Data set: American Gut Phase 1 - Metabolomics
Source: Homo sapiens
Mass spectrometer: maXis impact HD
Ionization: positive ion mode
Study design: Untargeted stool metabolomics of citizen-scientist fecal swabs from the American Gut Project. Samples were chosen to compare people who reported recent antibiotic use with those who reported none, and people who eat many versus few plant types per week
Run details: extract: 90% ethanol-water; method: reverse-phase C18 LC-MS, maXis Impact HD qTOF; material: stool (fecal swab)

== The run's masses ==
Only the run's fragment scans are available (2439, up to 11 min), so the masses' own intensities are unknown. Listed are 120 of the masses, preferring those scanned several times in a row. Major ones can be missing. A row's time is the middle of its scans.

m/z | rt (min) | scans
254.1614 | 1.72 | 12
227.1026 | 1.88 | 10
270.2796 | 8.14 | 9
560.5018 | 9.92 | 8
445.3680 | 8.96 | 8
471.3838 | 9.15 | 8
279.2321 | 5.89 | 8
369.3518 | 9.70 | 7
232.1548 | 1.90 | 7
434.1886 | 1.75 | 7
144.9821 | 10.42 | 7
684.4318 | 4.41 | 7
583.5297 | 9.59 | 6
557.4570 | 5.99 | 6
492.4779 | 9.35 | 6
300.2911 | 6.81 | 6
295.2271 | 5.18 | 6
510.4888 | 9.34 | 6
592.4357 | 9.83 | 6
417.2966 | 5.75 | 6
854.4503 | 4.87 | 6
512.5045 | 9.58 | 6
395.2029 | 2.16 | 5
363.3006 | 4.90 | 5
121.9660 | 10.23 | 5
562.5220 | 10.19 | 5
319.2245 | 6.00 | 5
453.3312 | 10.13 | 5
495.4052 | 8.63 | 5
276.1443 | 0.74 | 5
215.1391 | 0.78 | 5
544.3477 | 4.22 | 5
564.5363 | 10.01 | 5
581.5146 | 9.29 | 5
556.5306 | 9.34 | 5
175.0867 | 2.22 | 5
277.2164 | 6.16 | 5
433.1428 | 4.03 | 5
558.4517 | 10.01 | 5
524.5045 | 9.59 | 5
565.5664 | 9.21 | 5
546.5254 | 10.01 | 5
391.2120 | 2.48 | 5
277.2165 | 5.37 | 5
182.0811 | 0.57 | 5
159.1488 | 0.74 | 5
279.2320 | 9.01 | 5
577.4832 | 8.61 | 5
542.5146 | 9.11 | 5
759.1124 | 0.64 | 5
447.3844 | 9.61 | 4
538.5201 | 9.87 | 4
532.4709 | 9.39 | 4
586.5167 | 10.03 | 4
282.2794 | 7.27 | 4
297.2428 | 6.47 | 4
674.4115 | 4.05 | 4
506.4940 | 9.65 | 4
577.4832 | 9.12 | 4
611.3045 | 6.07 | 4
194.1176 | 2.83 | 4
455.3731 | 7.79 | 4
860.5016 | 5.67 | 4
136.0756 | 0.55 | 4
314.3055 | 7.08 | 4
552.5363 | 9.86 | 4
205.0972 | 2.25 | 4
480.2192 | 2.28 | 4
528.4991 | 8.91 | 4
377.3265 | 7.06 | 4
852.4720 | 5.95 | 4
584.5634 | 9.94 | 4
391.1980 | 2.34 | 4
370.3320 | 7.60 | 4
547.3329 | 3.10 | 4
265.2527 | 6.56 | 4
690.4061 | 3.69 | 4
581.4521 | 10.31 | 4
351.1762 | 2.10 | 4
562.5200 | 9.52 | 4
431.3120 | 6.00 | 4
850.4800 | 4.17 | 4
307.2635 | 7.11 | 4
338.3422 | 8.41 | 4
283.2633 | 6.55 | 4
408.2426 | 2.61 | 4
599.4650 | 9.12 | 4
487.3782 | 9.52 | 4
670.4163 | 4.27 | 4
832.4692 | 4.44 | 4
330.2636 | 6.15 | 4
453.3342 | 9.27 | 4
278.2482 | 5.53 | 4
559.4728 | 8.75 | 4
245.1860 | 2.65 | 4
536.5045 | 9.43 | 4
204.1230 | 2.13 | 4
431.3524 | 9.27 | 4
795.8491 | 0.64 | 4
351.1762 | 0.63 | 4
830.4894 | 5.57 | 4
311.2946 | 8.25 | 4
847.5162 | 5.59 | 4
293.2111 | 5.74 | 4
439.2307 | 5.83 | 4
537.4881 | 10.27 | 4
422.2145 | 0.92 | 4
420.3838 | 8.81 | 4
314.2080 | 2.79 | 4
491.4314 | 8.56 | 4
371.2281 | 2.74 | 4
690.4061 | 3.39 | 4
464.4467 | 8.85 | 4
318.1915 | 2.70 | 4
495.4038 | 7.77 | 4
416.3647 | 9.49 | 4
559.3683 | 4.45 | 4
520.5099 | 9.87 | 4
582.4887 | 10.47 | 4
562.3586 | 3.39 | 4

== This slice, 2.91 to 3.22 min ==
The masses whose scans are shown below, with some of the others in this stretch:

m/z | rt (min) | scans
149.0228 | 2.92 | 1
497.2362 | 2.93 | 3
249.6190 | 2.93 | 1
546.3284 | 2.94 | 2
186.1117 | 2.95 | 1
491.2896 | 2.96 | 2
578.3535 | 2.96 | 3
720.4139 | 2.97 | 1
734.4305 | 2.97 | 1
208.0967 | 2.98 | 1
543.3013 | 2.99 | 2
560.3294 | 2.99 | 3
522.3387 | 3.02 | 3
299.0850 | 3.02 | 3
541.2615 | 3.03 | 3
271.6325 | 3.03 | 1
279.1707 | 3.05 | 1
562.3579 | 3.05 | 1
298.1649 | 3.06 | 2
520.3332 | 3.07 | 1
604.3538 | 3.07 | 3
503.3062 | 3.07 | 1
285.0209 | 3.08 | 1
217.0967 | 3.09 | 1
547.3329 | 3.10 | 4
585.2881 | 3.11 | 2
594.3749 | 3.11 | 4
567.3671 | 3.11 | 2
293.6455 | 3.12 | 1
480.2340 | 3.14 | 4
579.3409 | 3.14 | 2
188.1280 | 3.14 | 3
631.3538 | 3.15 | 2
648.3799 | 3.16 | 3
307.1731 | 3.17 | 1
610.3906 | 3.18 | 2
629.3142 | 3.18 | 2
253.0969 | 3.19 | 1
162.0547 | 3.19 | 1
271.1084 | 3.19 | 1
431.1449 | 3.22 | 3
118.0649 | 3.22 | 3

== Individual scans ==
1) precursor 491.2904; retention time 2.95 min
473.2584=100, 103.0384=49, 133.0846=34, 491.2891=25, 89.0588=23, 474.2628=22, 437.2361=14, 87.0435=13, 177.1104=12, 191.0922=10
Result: Tentative composition C28H44O5P+. The call may need more than this one scan.

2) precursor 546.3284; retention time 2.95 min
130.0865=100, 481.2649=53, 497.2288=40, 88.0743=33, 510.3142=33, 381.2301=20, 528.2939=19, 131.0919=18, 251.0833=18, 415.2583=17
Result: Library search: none. Formula: undetermined. Fragments with one fitting formula: 130.0865 C6H12NO2+.

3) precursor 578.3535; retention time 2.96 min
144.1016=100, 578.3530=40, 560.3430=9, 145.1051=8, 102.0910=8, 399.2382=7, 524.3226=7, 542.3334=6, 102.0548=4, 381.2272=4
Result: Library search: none. Formula: undetermined. Fragments with one fitting formula: 144.1016 C7H14NO2+, 102.0910 C5H12NO+.

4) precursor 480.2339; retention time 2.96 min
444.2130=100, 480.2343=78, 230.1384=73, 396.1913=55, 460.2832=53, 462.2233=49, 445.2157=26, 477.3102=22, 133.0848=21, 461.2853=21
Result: Likely formula C23H33N3O8 ([M+H]+, ion C23H34N3O8+). (p = 0.81) Likely class: Carboxylic acids and derivatives. A better scan would help confirm this.

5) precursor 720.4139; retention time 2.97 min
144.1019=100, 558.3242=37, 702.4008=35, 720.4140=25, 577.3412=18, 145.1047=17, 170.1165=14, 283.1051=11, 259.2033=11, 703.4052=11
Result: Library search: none. Formula: undetermined. Neutral losses: H2O to 702.4008. Fragments with one fitting formula: 144.1019 C7H14NO2+.

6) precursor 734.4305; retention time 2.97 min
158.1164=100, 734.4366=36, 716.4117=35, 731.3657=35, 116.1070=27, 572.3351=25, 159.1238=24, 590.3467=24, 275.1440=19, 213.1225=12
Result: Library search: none. Formula: undetermined. Fragments with one fitting formula: 159.1238 C6H15N4O+, 116.1070 C6H14NO+.

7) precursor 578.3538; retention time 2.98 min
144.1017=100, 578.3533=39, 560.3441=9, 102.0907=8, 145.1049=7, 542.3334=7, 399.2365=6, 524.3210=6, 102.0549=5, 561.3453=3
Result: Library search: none. Ranked ion formulas (unconfirmed): C28H52NO11+ 0.86. If right, neutral C28H51NO11, [M+H]+. If C28H52NO11+: fragments: 560.3441 C28H50NO10+, 144.1017 C7H14NO2+, 102.0907 C5H12NO+.

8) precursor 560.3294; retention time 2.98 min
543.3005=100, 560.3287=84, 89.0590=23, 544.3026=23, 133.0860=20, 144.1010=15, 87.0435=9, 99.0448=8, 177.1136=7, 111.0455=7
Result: Assigned product ions: 543.3005 C24H47O13+, 133.0860 C6H13O3+, 89.0590 C4H9O2+, 87.0435 C4H7O2+. Tentative composition C24H50NO13+. (p = 0.66).
Chance of each structure for C24H46O13 [M+NH4]+: OCCOCCOCCOCCOCCOC1COC2C(OCCOCCOCCOCCO)COC12 (in silico): 9%; OCCOCCOCCOCCOCCOC=COC=COCCOCCOCCOCCOCCO (in silico): 4%; O=C(O)CCCCC(=O)OCCOCCOCCOCCOCCOCCOCCOCCOCCO: 3%; something else: 84%

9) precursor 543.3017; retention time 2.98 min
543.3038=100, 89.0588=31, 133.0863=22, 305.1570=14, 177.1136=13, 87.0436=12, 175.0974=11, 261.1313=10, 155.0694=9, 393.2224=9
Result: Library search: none. Formula: undetermined. Fragments with one fitting formula: 87.0436 C4H7O2+.

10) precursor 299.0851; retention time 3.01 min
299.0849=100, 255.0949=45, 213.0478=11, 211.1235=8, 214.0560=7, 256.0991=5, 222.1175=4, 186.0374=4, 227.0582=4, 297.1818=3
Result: Assigned ions: 255.0949 C15H15N2S+, 213.0478 C12H9N2S+. Tentative composition C16H15N2O2S+. (p = 0.72)

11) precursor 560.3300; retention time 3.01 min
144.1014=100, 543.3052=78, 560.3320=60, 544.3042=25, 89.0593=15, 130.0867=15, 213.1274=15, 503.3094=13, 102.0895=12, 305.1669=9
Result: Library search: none. Formula: undetermined. Fragments with one fitting formula: 144.1014 C7H14NO2+, 89.0593 C4H9O2+.

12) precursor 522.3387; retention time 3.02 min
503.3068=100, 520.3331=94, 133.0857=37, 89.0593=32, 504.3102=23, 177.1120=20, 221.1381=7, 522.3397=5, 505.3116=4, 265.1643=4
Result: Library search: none. Formula: undetermined. Fragments with one fitting formula: 133.0857 C6H13O3+, 89.0593 C4H9O2+.

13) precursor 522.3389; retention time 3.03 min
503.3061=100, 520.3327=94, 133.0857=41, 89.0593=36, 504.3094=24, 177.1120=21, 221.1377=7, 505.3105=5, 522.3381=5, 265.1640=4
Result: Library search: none. Formula: undetermined. Fragments with one fitting formula: 133.0857 C6H13O3+, 89.0593 C4H9O2+.

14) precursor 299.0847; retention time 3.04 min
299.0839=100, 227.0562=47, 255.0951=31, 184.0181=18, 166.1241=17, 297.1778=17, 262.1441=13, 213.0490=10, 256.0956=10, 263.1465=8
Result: Tentative composition C16H15N2O2S+. A better scan would help confirm this.

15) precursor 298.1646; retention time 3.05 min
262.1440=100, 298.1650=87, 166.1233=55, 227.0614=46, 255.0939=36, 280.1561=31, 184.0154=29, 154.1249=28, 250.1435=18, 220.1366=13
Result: Fragments: 262.1440 C15H20NO3+, 250.1435 C14H20NO3+. Likely formula C15H23NO5 ([M+H]+, ion C15H24NO5+).

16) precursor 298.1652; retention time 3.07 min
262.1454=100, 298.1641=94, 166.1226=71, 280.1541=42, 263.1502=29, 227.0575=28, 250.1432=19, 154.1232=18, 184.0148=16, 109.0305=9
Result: Tentative composition C15H24NO5+. A better scan would help confirm this.

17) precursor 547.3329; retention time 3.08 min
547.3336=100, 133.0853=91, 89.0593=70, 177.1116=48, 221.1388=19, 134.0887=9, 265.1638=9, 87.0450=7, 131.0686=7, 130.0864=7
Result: Assigned product ions: 133.0853 C6H13O3+, 89.0593 C4H9O2+. Likely dodecaethylene glycol, OCCOCCOCCOCCOCCOCCOCCOCCOCCOCCOCCOCCO (C24H50O13, [M+H]+). (p = 0.70). Likely class: Organooxygen compounds.
Chance of each structure for C24H50O13 [M+H]+: dodecaethylene glycol, OCCOCCOCCOCCOCCOCCOCCOCCOCCOCCOCCOCCO: 70%; something else: 30%

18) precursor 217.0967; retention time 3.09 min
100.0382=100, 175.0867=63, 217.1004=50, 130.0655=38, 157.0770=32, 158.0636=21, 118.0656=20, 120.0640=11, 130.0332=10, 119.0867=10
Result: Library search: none. Formula: undetermined. Neutral losses: C2H2O to 175.0867. Fragments with one fitting formula: 130.0655 C9H8N+.

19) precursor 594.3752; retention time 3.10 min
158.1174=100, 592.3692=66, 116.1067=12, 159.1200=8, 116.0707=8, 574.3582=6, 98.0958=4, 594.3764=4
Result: Assigned product ions: 158.1174 C8H16NO2+, 116.1067 C6H14NO+, 116.0707 C5H10NO2+. Tentative composition C31H52N3O8+. (p = 0.62)

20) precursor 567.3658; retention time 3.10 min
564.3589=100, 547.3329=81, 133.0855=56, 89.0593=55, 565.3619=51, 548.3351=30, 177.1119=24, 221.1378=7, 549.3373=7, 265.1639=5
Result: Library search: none. Formula: undetermined. Fragments with one fitting formula: 133.0855 C6H13O3+, 89.0593 C4H9O2+.

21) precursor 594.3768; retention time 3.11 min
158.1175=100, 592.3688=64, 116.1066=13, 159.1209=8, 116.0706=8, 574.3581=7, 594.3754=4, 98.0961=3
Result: Assigned ions: 158.1175 C8H16NO2+, 116.1066 C6H14NO+. Tentative composition C31H52N3O8+. (p = 0.62)

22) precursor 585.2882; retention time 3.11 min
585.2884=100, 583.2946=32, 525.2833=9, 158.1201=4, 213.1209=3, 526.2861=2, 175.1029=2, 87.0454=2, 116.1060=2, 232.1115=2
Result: Comes out with scan 17, and the two masses fit one molecule, C24H50O13, as [M+H]+ there and [M+K]+ here. That would make the ion C24H50KO13+.

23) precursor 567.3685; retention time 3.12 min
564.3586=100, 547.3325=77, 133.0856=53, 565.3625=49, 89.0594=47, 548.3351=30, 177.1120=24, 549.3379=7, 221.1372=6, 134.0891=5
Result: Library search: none. Formula: undetermined. Fragments with one fitting formula: 133.0856 C6H13O3+, 89.0594 C4H9O2+.

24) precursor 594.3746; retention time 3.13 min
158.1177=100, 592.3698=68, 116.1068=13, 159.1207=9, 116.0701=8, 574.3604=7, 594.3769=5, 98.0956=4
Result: Assigned product ions: 158.1177 C8H16NO2+, 116.1068 C6H14NO+, 116.0701 C5H10NO2+. Tentative composition C31H52N3O8+. (p = 0.62)

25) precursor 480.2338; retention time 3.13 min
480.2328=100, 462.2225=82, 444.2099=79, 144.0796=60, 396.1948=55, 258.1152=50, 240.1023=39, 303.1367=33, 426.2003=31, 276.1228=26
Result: Assigned product ions: 462.2225 C23H32N3O7+, 144.0796 C10H10N+. Likely formula C23H33N3O8 ([M+H]+, ion C23H34N3O8+). (p = 0.89) Likely class: Carboxylic acids and derivatives.

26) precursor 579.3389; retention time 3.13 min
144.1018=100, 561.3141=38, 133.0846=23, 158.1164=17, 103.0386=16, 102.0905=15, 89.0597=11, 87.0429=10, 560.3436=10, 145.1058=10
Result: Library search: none. Formula: undetermined. Fragments with one fitting formula: 144.1018 C7H14NO2+, 103.0386 C4H7O3+, 89.0597 C4H9O2+.

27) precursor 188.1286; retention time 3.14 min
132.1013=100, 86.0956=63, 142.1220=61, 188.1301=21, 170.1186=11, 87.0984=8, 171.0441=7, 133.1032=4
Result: Fragments: 132.1013 C6H14NO2+, 86.0956 C5H12N+. Likely formula C9H17NO3 ([M+H]+, ion C9H18NO3+). (p = 0.95). Likely class: Carboxylic acids and derivatives.
Chance of each structure for C9H17NO3 [M+H]+: 4-methyl-2-(propanoylamino)pentanoic acid, CCC(=O)NC(CC(C)C)C(=O)O: 21%; something else: 79%

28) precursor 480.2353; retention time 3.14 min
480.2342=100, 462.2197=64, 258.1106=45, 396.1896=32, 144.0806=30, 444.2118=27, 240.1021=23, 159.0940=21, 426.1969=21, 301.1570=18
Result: Peaks explained: 444.2118 C23H30N3O6+, 396.1896 C22H26N3O4+, 240.1021 C15H14NO2+, 144.0806 C10H10N+. Likely formula C23H33N3O8 ([M+H]+, ion C23H34N3O8+). (p = 0.89) Likely class: Carboxylic acids and derivatives.

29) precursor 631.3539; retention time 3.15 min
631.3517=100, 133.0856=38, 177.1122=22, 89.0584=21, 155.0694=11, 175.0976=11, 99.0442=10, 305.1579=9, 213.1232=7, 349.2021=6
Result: Tentative composition C28H55O15+. A better scan would help confirm this. (p = 0.72)

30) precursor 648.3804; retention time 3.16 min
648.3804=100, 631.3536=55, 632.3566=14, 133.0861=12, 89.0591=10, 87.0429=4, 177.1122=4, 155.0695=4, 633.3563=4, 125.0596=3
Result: Assigned ions: 631.3536 C28H55O15+, 133.0861 C6H13O3+. Likely formula C28H54O15 ([M+NH4]+, ion C28H58NO15+). (p = 0.94).
Chance of each structure for C28H54O15 [M+NH4]+: OCCOCCOCCOCCOCCOCCOC1COC2C(OCCOCCOCCOCCOCCO)COC12 (in silico): 8%; O=C(O)CCCCC(=O)OCCOCCOCCOCCOCCOCCOCCOCCOCCOCCOCCO: 5%; something else: 87%

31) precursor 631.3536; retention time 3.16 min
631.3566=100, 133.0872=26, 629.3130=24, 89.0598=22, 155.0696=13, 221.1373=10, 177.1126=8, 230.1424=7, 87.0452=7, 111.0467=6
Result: Appears at about the same time as scan 30, and together they fit one molecule, C28H54O15, as [M+NH4]+ there and [M+H]+ here. Going by this scan only: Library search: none. Formula: undetermined. Fragments with one fitting formula: 89.0598 C4H9O2+.

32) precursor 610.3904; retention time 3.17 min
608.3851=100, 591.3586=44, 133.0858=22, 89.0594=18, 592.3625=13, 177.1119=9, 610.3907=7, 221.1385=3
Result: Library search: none. Formula: undetermined. Fragments with one fitting formula: 133.0858 C6H13O3+, 89.0594 C4H9O2+.

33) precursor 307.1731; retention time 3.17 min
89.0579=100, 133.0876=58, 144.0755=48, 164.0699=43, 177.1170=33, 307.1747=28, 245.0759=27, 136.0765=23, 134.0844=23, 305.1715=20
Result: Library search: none. Formula: undetermined.

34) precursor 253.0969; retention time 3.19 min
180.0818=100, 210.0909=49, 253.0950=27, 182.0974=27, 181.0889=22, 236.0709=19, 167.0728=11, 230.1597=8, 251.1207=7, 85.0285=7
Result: Composition C15H13N2O2+; not identified further. This ion alone may not settle the call.

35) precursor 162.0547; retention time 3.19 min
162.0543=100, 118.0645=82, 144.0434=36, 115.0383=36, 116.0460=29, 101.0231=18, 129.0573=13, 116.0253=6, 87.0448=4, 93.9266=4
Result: Tentative composition C9H8NO2+. The call may need more than this one scan. (p = 0.57).
Chance of each structure for C9H7NO2 [M+H]+: Indole-3-carboxylic acid, O=C(O)c1c[nH]c2ccccc12: 20%; 3aH-indole-6-carboxylic acid, O=C(O)C1=CC2=NC=CC2C=C1: 4%; 3aH-indole-5-carboxylic acid, O=C(O)C1=CC2C=CN=C2C=C1: 3%; something else: 73%

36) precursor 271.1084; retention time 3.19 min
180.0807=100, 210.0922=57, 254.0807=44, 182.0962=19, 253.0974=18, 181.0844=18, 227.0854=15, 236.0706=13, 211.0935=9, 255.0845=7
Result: Peaks explained: 254.0807 C15H12NO3+, 253.0974 C15H13N2O2+, 236.0706 C15H10NO2+, 182.0962 C13H12N+, 180.0807 C13H10N+. Likely 10,11-Dihydro-10,11-dihydroxycarbamazepine, NC(=O)N1c2ccccc2C(O)C(O)c2ccccc21 (C15H14N2O3, [M+H]+). (p = 0.77). Likely class: Benzazepines.
Chance of each structure for C15H14N2O3 [M+H]+: 10,11-Dihydro-10,11-dihydroxycarbamazepine, NC(=O)N1c2ccccc2C(O)C(O)c2ccccc21: 77%; NC(=O)N1C2=CC(O)C(O)C=C2C=Cc2ccccc21: 6%; something else: 17%

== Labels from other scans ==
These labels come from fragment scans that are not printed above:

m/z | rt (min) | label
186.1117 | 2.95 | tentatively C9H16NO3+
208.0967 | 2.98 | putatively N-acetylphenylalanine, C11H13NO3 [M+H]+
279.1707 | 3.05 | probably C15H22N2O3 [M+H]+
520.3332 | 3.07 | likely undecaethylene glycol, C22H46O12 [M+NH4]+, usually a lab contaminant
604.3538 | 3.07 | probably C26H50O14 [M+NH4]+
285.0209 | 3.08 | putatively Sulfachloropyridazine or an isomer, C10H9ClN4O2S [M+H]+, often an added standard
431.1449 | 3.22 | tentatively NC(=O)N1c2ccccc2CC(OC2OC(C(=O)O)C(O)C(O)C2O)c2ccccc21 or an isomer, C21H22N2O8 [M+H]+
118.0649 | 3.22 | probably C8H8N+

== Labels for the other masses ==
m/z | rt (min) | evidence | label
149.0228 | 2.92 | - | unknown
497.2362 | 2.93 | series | likely an ethoxylated polymer, one of a series 44.026 Da apart in neutral mass
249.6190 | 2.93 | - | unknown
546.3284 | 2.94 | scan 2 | unknown
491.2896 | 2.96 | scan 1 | tentatively C28H44O5P+
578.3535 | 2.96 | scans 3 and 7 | unknown
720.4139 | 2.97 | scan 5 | unknown
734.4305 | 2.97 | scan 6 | unknown
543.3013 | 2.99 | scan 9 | unknown
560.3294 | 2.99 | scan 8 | tentatively C24H50NO13+
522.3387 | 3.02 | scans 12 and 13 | unknown
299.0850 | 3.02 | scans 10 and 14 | tentatively C16H15N2O2S+
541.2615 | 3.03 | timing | probably [M+K]+ of the molecule that gives 520.3332 (likely undecaethylene glycol), usually a lab contaminant
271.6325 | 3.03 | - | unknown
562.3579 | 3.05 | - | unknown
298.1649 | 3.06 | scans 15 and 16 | probably C15H23NO5 [M+H]+
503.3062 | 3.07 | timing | probably [M+H]+ of the molecule that gives 520.3332 (likely undecaethylene glycol), usually a lab contaminant
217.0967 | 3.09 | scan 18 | unknown
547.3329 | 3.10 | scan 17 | likely dodecaethylene glycol, C24H50O13 [M+H]+, usually a lab contaminant
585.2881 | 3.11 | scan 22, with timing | probably [M+K]+ of the molecule that gives 547.3329 (likely dodecaethylene glycol), usually a lab contaminant
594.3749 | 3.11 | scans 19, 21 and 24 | tentatively C31H52N3O8+
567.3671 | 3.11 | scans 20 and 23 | unknown
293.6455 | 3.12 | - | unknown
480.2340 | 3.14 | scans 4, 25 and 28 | probably C23H33N3O8 [M+H]+
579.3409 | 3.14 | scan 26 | unknown
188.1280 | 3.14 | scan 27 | probably C9H17NO3 [M+H]+
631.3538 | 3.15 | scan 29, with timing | probably [M+H]+ of the molecule that gives 648.3799 (C28H54O15)
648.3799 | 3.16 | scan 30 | probably C28H54O15 [M+NH4]+
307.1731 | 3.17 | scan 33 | unknown
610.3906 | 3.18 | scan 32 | unknown
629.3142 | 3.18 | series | likely an ethoxylated polymer, one of a series 44.026 Da apart in neutral mass
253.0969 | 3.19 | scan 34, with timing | probably [M+H-H2O]+ of the molecule that gives 271.1084 (likely 10,11-Dihydro-10,11-dihydroxycarbamazepine)
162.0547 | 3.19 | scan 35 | tentatively C9H8NO2+
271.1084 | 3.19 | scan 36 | likely 10,11-Dihydro-10,11-dihydroxycarbamazepine, C15H14N2O3 [M+H]+

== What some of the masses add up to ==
- At 3.07 min, 3 masses probably come from one molecule, likely undecaethylene glycol (C22H46O12), usually a lab contaminant: 520.3332 [M+NH4]+, 503.3062 [M+H]+ and 541.2615 [M+K]+.
- At 3.10 min, 2 masses probably come from one molecule, likely dodecaethylene glycol (C24H50O13), usually a lab contaminant: 547.3329 [M+H]+ and 585.2881 [M+K]+.
- At 3.16 min, 2 masses probably come from one molecule, C28H54O15: 648.3799 [M+NH4]+ and 631.3538 [M+H]+.
- At 3.19 min, 2 masses probably come from one molecule, likely 10,11-Dihydro-10,11-dihydroxycarbamazepine (C15H14N2O3): 271.1084 [M+H]+ and 253.0969 [M+H-H2O]+.